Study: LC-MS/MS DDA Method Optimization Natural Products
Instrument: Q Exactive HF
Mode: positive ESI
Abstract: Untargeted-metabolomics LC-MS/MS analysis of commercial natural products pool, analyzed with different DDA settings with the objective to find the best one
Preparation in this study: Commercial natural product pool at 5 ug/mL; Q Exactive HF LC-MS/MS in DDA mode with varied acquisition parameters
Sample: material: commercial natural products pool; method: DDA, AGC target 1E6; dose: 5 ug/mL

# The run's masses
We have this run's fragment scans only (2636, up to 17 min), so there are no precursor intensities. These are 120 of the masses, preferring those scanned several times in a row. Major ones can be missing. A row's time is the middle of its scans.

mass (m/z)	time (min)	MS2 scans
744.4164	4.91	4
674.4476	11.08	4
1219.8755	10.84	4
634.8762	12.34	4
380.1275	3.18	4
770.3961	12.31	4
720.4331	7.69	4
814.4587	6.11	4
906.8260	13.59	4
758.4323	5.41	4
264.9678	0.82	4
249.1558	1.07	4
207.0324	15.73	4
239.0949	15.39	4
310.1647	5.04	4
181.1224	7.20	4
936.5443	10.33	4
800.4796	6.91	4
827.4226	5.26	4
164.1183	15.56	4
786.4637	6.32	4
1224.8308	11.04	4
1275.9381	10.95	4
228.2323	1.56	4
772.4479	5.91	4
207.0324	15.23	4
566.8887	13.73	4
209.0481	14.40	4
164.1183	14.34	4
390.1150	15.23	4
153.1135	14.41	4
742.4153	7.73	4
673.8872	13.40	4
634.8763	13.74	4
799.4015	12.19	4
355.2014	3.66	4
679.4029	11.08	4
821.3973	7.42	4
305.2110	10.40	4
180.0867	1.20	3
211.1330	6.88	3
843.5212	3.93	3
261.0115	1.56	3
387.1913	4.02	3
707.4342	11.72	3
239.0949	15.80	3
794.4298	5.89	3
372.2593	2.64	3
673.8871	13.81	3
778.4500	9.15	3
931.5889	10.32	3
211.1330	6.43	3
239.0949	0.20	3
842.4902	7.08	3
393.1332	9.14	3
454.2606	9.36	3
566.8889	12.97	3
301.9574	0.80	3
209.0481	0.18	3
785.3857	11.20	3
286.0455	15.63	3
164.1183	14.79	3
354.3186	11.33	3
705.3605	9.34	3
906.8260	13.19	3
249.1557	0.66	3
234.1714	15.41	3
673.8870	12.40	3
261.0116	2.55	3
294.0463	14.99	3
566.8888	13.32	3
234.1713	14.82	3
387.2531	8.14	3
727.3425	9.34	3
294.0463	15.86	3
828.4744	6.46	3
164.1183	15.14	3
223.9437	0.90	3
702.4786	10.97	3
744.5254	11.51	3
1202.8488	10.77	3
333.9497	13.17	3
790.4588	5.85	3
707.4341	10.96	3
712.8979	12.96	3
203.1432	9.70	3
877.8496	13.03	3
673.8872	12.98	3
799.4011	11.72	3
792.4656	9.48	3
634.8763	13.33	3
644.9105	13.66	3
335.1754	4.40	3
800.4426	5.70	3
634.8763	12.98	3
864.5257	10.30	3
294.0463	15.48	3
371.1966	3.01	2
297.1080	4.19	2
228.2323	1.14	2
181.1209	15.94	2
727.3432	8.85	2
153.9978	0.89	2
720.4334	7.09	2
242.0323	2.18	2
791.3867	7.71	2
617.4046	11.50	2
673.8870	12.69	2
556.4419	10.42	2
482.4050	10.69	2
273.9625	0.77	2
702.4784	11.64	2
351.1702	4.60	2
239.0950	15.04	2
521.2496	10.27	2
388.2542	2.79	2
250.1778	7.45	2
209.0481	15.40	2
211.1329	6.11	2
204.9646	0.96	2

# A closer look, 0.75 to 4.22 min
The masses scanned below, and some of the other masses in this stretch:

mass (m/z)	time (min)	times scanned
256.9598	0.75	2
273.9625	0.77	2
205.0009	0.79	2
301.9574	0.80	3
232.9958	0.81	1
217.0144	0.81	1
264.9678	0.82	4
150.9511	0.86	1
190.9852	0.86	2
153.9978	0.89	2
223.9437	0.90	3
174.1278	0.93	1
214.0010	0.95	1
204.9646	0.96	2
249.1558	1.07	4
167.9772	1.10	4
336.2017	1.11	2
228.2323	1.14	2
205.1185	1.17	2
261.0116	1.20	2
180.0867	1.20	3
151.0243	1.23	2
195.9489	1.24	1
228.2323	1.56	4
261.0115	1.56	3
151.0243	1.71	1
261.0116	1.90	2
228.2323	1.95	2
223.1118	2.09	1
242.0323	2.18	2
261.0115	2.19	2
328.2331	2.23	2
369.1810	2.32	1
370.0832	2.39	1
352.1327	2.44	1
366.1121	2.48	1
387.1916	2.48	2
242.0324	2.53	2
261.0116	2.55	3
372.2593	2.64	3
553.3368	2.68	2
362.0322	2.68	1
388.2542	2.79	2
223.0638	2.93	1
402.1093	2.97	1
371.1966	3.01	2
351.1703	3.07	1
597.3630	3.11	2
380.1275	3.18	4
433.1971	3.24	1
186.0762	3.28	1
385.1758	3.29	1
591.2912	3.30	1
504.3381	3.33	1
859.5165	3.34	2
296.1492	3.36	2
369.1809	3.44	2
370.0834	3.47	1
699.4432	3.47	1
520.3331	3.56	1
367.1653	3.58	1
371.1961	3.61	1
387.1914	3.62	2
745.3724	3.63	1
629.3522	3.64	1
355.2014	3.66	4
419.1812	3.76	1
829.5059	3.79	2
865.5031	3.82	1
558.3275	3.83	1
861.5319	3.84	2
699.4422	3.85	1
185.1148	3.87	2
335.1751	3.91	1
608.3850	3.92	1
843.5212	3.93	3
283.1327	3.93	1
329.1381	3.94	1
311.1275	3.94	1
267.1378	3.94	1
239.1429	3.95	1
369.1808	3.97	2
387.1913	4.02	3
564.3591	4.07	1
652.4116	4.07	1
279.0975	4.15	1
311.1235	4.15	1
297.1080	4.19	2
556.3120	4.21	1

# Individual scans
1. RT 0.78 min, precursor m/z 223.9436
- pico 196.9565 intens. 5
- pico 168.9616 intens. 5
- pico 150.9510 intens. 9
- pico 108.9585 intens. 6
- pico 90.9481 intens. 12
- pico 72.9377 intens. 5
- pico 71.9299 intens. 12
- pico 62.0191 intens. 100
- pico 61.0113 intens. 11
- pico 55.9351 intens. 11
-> Reads as inorganic or metal-containing ion. Confidence 0.80.

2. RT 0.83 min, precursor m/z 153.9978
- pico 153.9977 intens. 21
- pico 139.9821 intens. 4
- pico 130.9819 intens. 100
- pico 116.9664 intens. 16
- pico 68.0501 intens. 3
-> Reads as inorganic or metal-containing ion. Confidence 0.80.

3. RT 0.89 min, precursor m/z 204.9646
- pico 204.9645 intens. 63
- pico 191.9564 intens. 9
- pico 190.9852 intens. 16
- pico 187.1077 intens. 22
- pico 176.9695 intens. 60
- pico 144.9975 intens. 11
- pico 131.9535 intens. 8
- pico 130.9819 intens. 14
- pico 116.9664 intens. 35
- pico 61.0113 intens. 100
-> Reads as inorganic or metal-containing ion. Confidence 0.80.

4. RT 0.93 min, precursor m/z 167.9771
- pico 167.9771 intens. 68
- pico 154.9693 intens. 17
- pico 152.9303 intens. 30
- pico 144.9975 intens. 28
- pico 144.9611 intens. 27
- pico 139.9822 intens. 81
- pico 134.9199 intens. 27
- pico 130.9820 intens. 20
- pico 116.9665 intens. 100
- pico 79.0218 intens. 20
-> Reads as inorganic or metal-containing ion. Confidence 0.80.

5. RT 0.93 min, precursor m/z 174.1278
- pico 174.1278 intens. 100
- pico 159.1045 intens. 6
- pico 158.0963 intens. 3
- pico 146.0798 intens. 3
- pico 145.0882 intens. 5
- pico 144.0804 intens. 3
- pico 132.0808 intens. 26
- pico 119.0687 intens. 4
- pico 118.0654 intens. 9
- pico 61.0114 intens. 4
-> [M+H]+ of C12H15N, probably 2,2,4-Trimethyl-1,2-dihydroquinoline, CC1=CC(C)(C)Nc2ccccc21. Confidence 0.86. Likely class: Quinolines and derivatives.
Fragment ions:
174.1278 precursor
159.1045 C11H13N+•
158.0963 C11H12N+
145.0882 C10H11N+•
144.0804 C10H10N+
132.0808 C9H10N+
118.0654 C8H8N+
Possible structures for C12H15N [M+H]+ (probability):
2,2,4-Trimethyl-1,2-dihydroquinoline, CC1=CC(C)(C)Nc2ccccc21: 0.86
none of these: 0.14

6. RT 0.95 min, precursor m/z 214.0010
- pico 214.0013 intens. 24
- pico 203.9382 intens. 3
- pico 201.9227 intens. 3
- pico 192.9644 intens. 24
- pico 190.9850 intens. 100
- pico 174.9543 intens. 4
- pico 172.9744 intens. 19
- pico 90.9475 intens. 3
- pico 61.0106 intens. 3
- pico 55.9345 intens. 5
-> Reads as inorganic or metal-containing ion. Confidence 0.80.

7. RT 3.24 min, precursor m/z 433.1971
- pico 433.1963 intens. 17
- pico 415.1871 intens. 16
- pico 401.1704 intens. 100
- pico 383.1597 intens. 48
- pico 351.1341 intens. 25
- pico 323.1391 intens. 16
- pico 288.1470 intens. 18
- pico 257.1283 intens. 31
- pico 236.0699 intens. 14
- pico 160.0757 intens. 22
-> Likely formula C22H28N2O7 ([M+H]+, ion C22H29N2O7+). Confidence 0.95. Likely class: Indoles and derivatives.
Fragment ions:
433.1963 precursor
415.1871 C22H27N2O6+
401.1704 C21H25N2O6+
383.1597 C21H23N2O5+
351.1341 C20H19N2O4+
323.1391 C19H19N2O3+
288.1470 C16H20N2O3+•
257.1283 C15H17N2O2+
160.0757 C10H10NO+

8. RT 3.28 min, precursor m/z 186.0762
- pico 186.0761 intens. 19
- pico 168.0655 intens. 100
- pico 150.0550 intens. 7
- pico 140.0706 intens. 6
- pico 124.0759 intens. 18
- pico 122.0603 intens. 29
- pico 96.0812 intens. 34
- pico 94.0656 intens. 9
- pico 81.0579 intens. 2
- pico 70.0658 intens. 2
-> The ion is C8H12NO4+. Confidence 1.00.
Fragment ions:
186.0761 precursor
168.0655 C8H10NO3+
150.0550 C8H8NO2+
140.0706 C7H10NO2+
124.0759 C7H10NO+
122.0603 C7H8NO+
96.0812 C6H10N+
94.0656 C6H8N+

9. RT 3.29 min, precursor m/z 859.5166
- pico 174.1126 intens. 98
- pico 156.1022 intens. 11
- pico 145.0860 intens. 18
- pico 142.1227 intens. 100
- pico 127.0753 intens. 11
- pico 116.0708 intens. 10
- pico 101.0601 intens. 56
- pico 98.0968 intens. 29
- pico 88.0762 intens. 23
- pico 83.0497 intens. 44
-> The ion is C43H75N2O15+. Confidence 1.00.
Fragment ions:
174.1126 C8H16NO3+
156.1022 C8H14NO2+
145.0860 C7H13O3+
142.1227 C8H16NO+
127.0753 C7H11O2+
116.0708 C5H10NO2+
101.0601 C5H9O2+
98.0968 C6H12N+
88.0762 C4H10NO+
83.0497 C5H7O+

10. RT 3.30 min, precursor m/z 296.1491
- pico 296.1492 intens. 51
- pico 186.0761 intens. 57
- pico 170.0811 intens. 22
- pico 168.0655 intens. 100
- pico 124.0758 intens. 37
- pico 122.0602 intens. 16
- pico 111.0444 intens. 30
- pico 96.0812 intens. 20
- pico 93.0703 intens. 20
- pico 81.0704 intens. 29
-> The ion is C15H22NO5+. Confidence 1.00.
Fragment ions:
296.1492 precursor
186.0761 C8H12NO4+
170.0811 C8H12NO3+
168.0655 C8H10NO3+
124.0758 C7H10NO+
122.0602 C7H8NO+
111.0444 C6H7O2+
96.0812 C6H10N+
93.0703 C7H9+
81.0704 C6H9+

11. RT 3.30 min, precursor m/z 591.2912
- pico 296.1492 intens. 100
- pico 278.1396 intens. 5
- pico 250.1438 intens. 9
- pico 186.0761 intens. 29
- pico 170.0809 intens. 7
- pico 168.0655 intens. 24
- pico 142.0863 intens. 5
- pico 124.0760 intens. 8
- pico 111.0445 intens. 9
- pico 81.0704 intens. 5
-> The ion is C30H43N2O10+. Confidence 0.98. Likely class: Carboxylic acids and derivatives.
Fragment ions:
296.1492 C15H22NO5+
278.1396 C15H20NO4+
250.1438 C14H20NO3+
186.0761 C8H12NO4+
170.0809 C8H12NO3+
168.0655 C8H10NO3+
142.0863 C7H12NO2+
124.0760 C7H10NO+
111.0445 C6H7O2+
81.0704 C6H9+

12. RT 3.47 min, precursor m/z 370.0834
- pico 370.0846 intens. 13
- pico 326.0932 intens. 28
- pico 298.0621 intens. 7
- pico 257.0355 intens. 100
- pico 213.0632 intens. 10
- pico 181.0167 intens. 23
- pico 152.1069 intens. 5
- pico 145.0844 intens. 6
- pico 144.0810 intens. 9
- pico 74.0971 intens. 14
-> Likely formula C16H17N3O4S ([M+Na]+, ion C16H17N3NaO4S+). Confidence 0.95.
Fragment ions:
370.0846 precursor
326.0932 C15H17N3NaO2S+
298.0621 C13H13N3NaO2S+
257.0355 C11H10N2NaO2S+
213.0632 C10H10N2NaO2+
152.1069 C9H14NO+
144.0810 C10H10N+
74.0971 C4H12N+

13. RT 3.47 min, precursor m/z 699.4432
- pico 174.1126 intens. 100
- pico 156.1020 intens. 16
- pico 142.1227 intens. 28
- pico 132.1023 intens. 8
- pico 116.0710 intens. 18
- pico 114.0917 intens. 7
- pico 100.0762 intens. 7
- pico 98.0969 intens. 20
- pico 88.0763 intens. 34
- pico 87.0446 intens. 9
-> [M+H]+ of C36H62N2O11; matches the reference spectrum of COC1C(O)CC(=O)OC(C)CC=CC=CC(OC2CCC(N(C)C)C(C)O2)C(C)CC(CC=O)C1OC1OC(C)C(O)C(N(C)C)C1O. Regioisomers cannot be ruled out by MS2.
Fragment ions:
174.1126 C8H16NO3+
156.1020 C8H14NO2+
142.1227 C8H16NO+
132.1023 C6H14NO2+
116.0710 C5H10NO2+
114.0917 C6H12NO+
100.0762 C5H10NO+
98.0969 C6H12N+
88.0763 C4H10NO+

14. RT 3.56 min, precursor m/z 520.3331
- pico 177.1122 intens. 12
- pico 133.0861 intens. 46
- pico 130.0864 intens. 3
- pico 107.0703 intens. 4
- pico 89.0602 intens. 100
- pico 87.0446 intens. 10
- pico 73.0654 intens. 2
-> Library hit: undecaethylene glycol; C22H46O12; [M+NH4]+; OCCOCCOCCOCCOCCOCCOCCOCCOCCOCCOCCO.
Fragment ions:
177.1122 C8H17O4+
133.0861 C6H13O3+
89.0602 C4H9O2+
87.0446 C4H7O2+
73.0654 C4H9O+

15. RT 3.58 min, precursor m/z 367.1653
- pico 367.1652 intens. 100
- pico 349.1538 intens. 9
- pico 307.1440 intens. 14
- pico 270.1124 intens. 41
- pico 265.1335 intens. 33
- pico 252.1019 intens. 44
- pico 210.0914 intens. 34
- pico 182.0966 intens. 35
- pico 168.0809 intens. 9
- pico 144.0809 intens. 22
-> Likely formula C21H22N2O4 ([M+H]+, ion C21H23N2O4+). Confidence 0.86.
Fragment ions:
367.1652 precursor
307.1440 C19H19N2O2+
270.1124 C16H16NO3+
265.1335 C17H17N2O+
252.1019 C16H14NO2+
210.0914 C14H12NO+
182.0966 C13H12N+
168.0809 C12H10N+
144.0809 C10H10N+

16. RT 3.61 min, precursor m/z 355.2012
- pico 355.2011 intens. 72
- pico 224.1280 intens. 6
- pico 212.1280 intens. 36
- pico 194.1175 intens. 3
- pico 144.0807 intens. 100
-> Level 2: Yohimbine | C21H26N2O3 | [M+H]+ | COC(=O)C1C(O)CCC2CN3CCc4c([nH]c5ccccc45)C3CC21.
Fragment ions:
355.2011 precursor
224.1280 C12H18NO3+
212.1280 C11H18NO3+
194.1175 C11H16NO2+
144.0807 C10H10N+

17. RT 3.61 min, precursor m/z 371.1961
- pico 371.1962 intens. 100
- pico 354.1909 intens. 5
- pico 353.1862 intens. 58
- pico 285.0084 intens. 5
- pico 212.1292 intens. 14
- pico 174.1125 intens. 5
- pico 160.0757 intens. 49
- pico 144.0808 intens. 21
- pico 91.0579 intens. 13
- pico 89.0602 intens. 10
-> Best ion formula, uncertain: C21H27N2O4+. Confidence 0.72.
Fragment ions:
371.1962 precursor
353.1862 C21H25N2O3+
212.1292 C11H18NO3+
174.1125 C8H16NO3+
160.0757 C10H10NO+
144.0808 C10H10N+
Possible structures for C21H26N2O4 [M+H]+ (probability):
COC(=O)C1C(O)CCC2CN3CCC4(O)C(=Nc5ccccc54)C3CC21: 0.25
CCC1CN2CCC3(O)C(=Nc4ccccc43)C2CC1C(=COC)C(=O)O: 0.18
COC(=O)C1COC(C)C2CN3CCC4(O)C(=Nc5ccccc54)C3CC12 (in silico): 0.03
none of these: 0.54

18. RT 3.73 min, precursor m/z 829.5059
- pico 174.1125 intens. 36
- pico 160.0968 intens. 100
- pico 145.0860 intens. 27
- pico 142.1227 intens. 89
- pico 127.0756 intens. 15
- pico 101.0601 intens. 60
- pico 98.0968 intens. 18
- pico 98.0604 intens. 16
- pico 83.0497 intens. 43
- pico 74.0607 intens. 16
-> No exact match. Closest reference: Spiramycin, COC1C(O)CC(=O)OC(C)CC=CC=CC(OC2CCC(N(C)C)C(C)O2)C(C)CC(CC=O)C1OC1OC(C)C(OC2CC(C)(O)C(O)C(C)O2)C(N(C)C)C1O ([M+H]+ 843.5213), shifted by -14.0157 (-CH2). So [M+H]+ of C42H72N2O14. Probably one CH2 fewer (demethylated form or lower homolog); the site is not known. Treat the relationship as a lead only.
Fragment ions:
174.1125 C8H16NO3+
160.0968 C7H14NO3+
145.0860 C7H13O3+
142.1227 C8H16NO+
127.0756 C7H11O2+
101.0601 C5H9O2+
98.0968 C6H12N+
98.0604 C5H8NO+
83.0497 C5H7O+
74.0607 C3H8NO+

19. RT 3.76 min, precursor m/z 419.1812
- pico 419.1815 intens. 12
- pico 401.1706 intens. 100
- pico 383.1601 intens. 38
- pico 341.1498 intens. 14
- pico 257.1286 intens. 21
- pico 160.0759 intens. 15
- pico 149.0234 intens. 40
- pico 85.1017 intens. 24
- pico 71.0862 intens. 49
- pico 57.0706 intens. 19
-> The ion is C21H27N2O7+. Confidence 0.92.
Fragment ions:
419.1815 precursor
401.1706 C21H25N2O6+
383.1601 C21H23N2O5+
341.1498 C19H21N2O4+
257.1286 C15H17N2O2+
160.0759 C10H10NO+
149.0234 C8H5O3+
85.1017 C6H13+
71.0862 C5H11+
57.0706 C4H9+

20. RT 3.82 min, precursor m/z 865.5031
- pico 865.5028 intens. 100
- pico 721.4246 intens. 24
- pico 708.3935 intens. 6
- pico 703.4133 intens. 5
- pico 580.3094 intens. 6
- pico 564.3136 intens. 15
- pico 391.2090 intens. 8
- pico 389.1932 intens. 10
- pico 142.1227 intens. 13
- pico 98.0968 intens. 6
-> Spiramycin, C43H74N2O14, [M+Na]+, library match (level 2). SMILES COC1C(O)CC(=O)OC(C)CC=CC=CC(OC2CCC(N(C)C)C(C)O2)C(C)CC(CC=O)C1OC1OC(C)C(OC2CC(C)(O)C(O)C(C)O2)C(N(C)C)C1O.
Fragment ions:
865.5028 precursor
721.4246 C36H62N2NaO11+
708.3935 C35H59NNaO12+
703.4133 C36H60N2NaO10+
580.3094 C28H47NNaO10+
564.3136 C28H47NNaO9+
142.1227 C8H16NO+
98.0968 C6H12N+

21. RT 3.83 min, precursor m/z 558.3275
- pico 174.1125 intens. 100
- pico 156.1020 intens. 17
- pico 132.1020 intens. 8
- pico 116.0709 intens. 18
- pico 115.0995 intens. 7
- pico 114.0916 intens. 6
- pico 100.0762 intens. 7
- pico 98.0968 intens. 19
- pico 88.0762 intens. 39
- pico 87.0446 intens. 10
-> The ion is C28H48NO10+. Confidence 0.99.
Fragment ions:
174.1125 C8H16NO3+
156.1020 C8H14NO2+
132.1020 C6H14NO2+
116.0709 C5H10NO2+
114.0916 C6H12NO+
100.0762 C5H10NO+
98.0968 C6H12N+
88.0762 C4H10NO+
87.0446 C4H7O2+

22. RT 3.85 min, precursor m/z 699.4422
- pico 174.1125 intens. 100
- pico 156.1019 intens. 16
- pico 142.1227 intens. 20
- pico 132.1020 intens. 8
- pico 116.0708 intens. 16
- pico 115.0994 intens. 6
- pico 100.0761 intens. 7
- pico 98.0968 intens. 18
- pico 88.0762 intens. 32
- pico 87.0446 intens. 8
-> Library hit: COC1C(O)CC(=O)OC(C)CC=CC=CC(OC2CCC(N(C)C)C(C)O2)C(C)CC(CC=O)C1OC1OC(C)C(O)C(N(C)C)C1O; C36H62N2O11; [M+H]+. Stereochemistry is not determined.
Fragment ions:
174.1125 C8H16NO3+
156.1019 C8H14NO2+
142.1227 C8H16NO+
132.1020 C6H14NO2+
116.0708 C5H10NO2+
100.0761 C5H10NO+
98.0968 C6H12N+
88.0762 C4H10NO+

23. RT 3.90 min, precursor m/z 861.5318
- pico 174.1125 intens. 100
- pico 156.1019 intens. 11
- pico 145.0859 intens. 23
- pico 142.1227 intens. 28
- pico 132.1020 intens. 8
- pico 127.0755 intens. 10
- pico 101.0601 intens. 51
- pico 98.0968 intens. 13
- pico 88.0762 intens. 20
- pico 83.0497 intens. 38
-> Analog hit: Spiramycin | COC1C(O)CC(=O)OC(C)CC=CC=CC(OC2CCC(N(C)C)C(C)O2)C(C)CC(CC=O)C1OC1OC(C)C(OC2CC(C)(O)C(O)C(C)O2)C(N(C)C)C1O | [M+H]+ | delta +18.0106 | +H2O. That gives C43H77N2O15+. Reads as water added: a hydrated form, or a less dehydrated ion of the same compound. Treat the relationship as a lead only.
Fragment ions:
174.1125 C8H16NO3+
156.1019 C8H14NO2+
145.0859 C7H13O3+
142.1227 C8H16NO+
132.1020 C6H14NO2+
127.0755 C7H11O2+
101.0601 C5H9O2+
98.0968 C6H12N+
88.0762 C4H10NO+
83.0497 C5H7O+

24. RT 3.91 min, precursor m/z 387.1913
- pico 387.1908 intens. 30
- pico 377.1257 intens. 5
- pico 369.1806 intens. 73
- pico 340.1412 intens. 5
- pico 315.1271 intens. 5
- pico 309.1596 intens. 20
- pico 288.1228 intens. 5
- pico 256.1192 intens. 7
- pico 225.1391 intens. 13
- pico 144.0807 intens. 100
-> Likely formula C21H26N2O5 ([M+H]+, ion C21H27N2O5+). Confidence 0.93.
Fragment ions:
387.1908 precursor
369.1806 C21H25N2O4+
309.1596 C19H21N2O2+
288.1228 C16H18NO4+
256.1192 C12H18NO5+
225.1391 C15H17N2+
144.0807 C10H10N+

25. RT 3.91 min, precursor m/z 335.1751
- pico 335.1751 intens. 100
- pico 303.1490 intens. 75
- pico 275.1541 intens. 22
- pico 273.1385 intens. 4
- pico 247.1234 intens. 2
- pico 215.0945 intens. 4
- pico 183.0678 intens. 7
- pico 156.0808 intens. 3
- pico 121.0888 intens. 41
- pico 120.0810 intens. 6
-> The ion is C21H23N2O2+. Confidence 1.00.
Fragment ions:
335.1751 precursor
303.1490 C20H19N2O+
275.1541 C19H19N2+
273.1385 C19H17N2+
156.0808 C11H10N+
121.0888 C8H11N+•
120.0810 C8H10N+
Possible structures for C21H22N2O2 [M+H]+ (probability):
C=CC12C=CCN3CCC4(C(=C(C(=O)OC)C1)Nc1ccccc14)C32: 0.14
none of these: 0.86

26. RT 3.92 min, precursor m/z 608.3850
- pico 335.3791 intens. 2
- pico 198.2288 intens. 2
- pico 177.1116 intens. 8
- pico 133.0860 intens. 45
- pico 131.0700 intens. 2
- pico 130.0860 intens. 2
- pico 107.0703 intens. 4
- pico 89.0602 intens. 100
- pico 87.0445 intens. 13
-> Best structure, with high confidence: HO-PEG13-OH, OCCOCCOCCOCCOCCOCCOCCOCCOCCOCCOCCOCCOCCO (C26H54O14, [M+NH4]+). Confidence 0.97.
Fragment ions:
177.1116 C8H17O4+
133.0860 C6H13O3+
89.0602 C4H9O2+
87.0445 C4H7O2+
Possible structures for C26H54O14 [M+NH4]+ (probability):
HO-PEG13-OH, OCCOCCOCCOCCOCCOCCOCCOCCOCCOCCOCCOCCOCCO: 0.97
none of these: 0.03

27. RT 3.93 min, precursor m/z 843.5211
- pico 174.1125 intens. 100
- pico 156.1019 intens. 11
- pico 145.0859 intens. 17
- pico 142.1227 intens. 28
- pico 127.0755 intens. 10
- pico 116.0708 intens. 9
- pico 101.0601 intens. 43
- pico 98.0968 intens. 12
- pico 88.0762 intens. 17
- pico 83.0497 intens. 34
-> [M+H]+ of Spiramycin (C43H74N2O14); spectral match. COC1C(O)CC(=O)OC(C)CC=CC=CC(OC2CCC(N(C)C)C(C)O2)C(C)CC(CC=O)C1OC1OC(C)C(OC2CC(C)(O)C(O)C(C)O2)C(N(C)C)C1O.
Fragment ions:
174.1125 C8H16NO3+
156.1019 C8H14NO2+
145.0859 C7H13O3+
142.1227 C8H16NO+
127.0755 C7H11O2+
116.0708 C5H10NO2+
101.0601 C5H9O2+
98.0968 C6H12N+
88.0762 C4H10NO+
83.0497 C5H7O+

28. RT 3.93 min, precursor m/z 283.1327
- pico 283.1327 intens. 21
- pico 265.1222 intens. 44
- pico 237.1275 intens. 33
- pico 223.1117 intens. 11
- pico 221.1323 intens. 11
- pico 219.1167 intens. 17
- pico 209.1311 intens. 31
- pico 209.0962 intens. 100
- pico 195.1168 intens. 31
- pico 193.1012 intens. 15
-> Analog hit: Gibberellic acid | C=C1CC23CC1(O)CCC2C12C=CC(O)C(C)(C(=O)O1)C2C3C(=O)O | [M+H-H2O]+ | delta -46.0055 | -CH2O2. That gives C18H19O3+. Treat the relationship as a lead only.
Fragment ions:
283.1327 precursor
265.1222 C18H17O2+
237.1275 C17H17O+
223.1117 C16H15O+
221.1323 C17H17+
219.1167 C17H15+
209.0962 C15H13O+
195.1168 C15H15+
193.1012 C15H13+

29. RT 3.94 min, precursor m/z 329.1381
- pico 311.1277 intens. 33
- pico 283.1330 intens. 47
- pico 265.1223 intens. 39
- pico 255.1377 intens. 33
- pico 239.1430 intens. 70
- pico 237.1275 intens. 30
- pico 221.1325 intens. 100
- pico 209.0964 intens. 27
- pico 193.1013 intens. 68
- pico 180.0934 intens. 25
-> The ion is C19H21O5+. Confidence 1.00.
Fragment ions:
311.1277 C19H19O4+
283.1330 C18H19O3+
265.1223 C18H17O2+
255.1377 C17H19O2+
239.1430 C17H19O+
237.1275 C17H17O+
221.1325 C17H17+
209.0964 C15H13O+
193.1013 C15H13+
180.0934 C14H12+•

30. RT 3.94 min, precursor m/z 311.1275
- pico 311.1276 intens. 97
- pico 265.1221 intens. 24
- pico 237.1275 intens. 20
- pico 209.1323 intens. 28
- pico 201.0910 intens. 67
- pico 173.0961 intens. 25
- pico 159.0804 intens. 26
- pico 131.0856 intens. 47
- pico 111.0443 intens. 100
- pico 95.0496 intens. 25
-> The ion is C19H19O4+. Confidence 1.00.
Fragment ions:
311.1276 precursor
265.1221 C18H17O2+
237.1275 C17H17O+
209.1323 C16H17+
201.0910 C13H13O2+
173.0961 C12H13O+
159.0804 C11H11O+
131.0856 C10H11+
111.0443 C6H7O2+
95.0496 C6H7O+

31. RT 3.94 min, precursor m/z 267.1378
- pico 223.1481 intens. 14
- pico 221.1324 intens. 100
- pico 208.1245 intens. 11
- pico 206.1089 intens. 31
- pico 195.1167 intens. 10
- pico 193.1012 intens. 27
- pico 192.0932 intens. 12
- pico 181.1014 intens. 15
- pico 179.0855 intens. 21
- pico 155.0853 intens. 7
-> The ion is C18H19O2+. Confidence 1.00.
Fragment ions:
223.1481 C17H19+
221.1324 C17H17+
208.1245 C16H16+•
206.1089 C16H14+•
195.1167 C15H15+
193.1012 C15H13+
192.0932 C15H12+•
181.1014 C14H13+
179.0855 C14H11+
155.0853 C12H11+

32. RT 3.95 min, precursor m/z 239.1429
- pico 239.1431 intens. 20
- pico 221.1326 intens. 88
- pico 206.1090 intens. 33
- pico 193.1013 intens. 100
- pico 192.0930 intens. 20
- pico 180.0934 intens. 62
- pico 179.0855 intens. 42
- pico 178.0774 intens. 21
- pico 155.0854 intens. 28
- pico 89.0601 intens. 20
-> The ion is C17H19O+. Confidence 1.00.
Fragment ions:
239.1431 precursor
221.1326 C17H17+
206.1090 C16H14+•
193.1013 C15H13+
192.0930 C15H12+•
180.0934 C14H12+•
179.0855 C14H11+
178.0774 C14H10+•
155.0854 C12H11+

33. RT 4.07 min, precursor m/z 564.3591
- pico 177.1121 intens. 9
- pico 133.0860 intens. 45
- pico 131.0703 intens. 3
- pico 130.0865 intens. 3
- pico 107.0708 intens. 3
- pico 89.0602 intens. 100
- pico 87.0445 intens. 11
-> C24H50O13, [M+NH4]+: dodecaethylene glycol or an isomer (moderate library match). OCCOCCOCCOCCOCCOCCOCCOCCOCCOCCOCCOCCO.
Fragment ions:
177.1121 C8H17O4+
133.0860 C6H13O3+
131.0703 C6H11O3+
89.0602 C4H9O2+
87.0445 C4H7O2+

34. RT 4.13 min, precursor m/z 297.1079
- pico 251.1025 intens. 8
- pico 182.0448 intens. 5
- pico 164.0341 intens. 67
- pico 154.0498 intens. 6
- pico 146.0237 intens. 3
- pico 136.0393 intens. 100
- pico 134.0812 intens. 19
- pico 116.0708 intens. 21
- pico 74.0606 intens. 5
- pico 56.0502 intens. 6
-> C13H16N2O6, [M+H]+: methyl 2-[(3-formamido-2-hydroxybenzoyl)amino]-3-hydroxybutanoate or an isomer (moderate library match). COC(=O)C(NC(=O)c1cccc(NC=O)c1O)C(C)O.
Fragment ions:
251.1025 C12H15N2O4+
182.0448 C8H8NO4+
164.0341 C8H6NO3+
154.0498 C7H8NO3+
136.0393 C7H6NO2+
134.0812 C5H12NO3+
116.0708 C5H10NO2+
74.0606 C3H8NO+

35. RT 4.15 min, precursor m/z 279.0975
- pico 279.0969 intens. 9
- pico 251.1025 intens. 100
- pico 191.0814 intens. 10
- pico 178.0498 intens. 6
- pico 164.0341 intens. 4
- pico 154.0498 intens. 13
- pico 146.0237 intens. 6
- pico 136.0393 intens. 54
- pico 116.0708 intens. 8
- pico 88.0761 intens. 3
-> The ion is C13H15N2O5+. Confidence 0.99.
Fragment ions:
279.0969 precursor
251.1025 C12H15N2O4+
191.0814 C10H11N2O2+
178.0498 C9H8NO3+
164.0341 C8H6NO3+
154.0498 C7H8NO3+
136.0393 C7H6NO2+
116.0708 C5H10NO2+
Possible structures (probability):
COC(=O)C(NC(=O)c1cccc(NC=O)c1O)C(C)O as [M+H-H2O]+: 0.17
COC(=O)C1N=C(c2cccc(NC=O)c2O)OC1C as [M+H]+ (in silico): 0.05
CC1COC(=O)C1NC(=O)c1cccc(NC=O)c1O as [M+H]+ (in silico): 0.03
none of these: 0.75

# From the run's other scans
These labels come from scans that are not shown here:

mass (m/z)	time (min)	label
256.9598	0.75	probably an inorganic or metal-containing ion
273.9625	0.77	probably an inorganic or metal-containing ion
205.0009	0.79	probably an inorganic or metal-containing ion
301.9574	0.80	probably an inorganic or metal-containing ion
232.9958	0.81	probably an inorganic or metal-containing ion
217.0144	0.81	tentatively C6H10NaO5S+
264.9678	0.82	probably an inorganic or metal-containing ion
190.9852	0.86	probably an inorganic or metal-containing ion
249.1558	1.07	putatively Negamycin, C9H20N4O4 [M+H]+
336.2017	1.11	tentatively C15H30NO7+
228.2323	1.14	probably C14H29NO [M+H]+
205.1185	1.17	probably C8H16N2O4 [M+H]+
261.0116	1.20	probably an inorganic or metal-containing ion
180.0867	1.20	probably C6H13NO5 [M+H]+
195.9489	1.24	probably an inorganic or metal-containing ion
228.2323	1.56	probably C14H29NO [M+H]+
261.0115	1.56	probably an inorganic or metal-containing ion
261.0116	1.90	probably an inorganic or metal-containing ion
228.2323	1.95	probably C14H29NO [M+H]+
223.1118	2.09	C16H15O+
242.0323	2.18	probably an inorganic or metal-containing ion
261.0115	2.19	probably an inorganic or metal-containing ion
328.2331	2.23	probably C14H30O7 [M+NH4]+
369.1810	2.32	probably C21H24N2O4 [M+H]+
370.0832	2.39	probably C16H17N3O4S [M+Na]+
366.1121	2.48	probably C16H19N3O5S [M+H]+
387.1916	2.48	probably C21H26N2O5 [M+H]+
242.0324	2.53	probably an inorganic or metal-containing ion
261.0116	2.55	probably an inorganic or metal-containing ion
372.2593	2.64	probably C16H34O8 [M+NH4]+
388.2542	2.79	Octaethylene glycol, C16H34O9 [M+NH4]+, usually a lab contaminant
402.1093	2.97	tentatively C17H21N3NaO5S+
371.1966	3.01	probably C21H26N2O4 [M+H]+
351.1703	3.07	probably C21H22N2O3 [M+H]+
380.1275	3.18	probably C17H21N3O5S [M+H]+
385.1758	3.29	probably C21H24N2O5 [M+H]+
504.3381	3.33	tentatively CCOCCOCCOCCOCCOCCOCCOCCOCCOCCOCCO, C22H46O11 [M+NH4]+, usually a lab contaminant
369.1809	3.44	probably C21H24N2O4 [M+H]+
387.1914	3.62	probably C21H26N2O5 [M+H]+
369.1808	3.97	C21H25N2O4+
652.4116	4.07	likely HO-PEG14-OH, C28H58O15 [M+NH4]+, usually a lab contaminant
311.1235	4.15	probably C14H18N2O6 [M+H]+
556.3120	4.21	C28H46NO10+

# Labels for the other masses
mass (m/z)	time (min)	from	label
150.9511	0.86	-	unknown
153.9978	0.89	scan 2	probably an inorganic or metal-containing ion
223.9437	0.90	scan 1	probably an inorganic or metal-containing ion
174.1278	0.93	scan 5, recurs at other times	likely 2,2,4-Trimethyl-1,2-dihydroquinoline, C12H15N [M+H]+, usually a lab contaminant (perhaps background, or a peak's tail)
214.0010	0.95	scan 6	probably an inorganic or metal-containing ion
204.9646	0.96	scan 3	probably an inorganic or metal-containing ion
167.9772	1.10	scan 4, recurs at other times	probably an inorganic or metal-containing ion (perhaps background, or a peak's tail)
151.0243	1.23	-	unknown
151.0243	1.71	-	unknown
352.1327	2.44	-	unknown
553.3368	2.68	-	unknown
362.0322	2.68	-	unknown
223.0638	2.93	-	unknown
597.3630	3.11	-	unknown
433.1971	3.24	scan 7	probably C22H28N2O7 [M+H]+
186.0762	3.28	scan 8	C8H12NO4+
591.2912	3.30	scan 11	C30H43N2O10+
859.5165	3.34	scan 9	C43H75N2O15+
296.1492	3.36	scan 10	C15H22NO5+
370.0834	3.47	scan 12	probably C16H17N3O4S [M+Na]+
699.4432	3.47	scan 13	putatively COC1C(O)CC(=O)OC(C)CC=CC=CC(OC2CCC(N(C)C)C(C)O2)C(C)CC(CC=O)C1OC1OC(C)C(O)C(N(C)C)C1O, C36H62N2O11 [M+H]+
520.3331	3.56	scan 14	putatively undecaethylene glycol, C22H46O12 [M+NH4]+, usually a lab contaminant
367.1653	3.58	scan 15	probably C21H22N2O4 [M+H]+
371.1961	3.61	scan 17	tentatively C21H27N2O4+
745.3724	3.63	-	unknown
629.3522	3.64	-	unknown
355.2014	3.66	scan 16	putatively Yohimbine, C21H26N2O3 [M+H]+
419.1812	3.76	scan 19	C21H27N2O7+
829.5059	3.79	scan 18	probably C42H72N2O14 [M+H]+
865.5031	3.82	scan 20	putatively Spiramycin, C43H74N2O14 [M+Na]+
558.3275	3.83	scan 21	C28H48NO10+
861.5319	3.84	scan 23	C43H77N2O15+
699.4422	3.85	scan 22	putatively COC1C(O)CC(=O)OC(C)CC=CC=CC(OC2CCC(N(C)C)C(C)O2)C(C)CC(CC=O)C1OC1OC(C)C(O)C(N(C)C)C1O, C36H62N2O11 [M+H]+
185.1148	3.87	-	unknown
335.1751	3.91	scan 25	C21H23N2O2+
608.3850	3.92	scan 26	HO-PEG13-OH, C26H54O14 [M+NH4]+, usually a lab contaminant
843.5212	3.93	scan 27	putatively Spiramycin, C43H74N2O14 [M+H]+
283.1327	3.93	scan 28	C18H19O3+
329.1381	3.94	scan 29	C19H21O5+
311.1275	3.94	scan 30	C19H19O4+
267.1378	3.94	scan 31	C18H19O2+
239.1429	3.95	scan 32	C17H19O+
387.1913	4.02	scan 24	probably C21H26N2O5 [M+H]+
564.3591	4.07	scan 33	tentatively dodecaethylene glycol or an isomer, C24H50O13 [M+NH4]+, usually a lab contaminant
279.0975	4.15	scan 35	C13H15N2O5+
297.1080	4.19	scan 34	tentatively methyl 2-[(3-formamido-2-hydroxybenzoyl)amino]-3-hydroxybutanoate or an isomer, C13H16N2O6 [M+H]+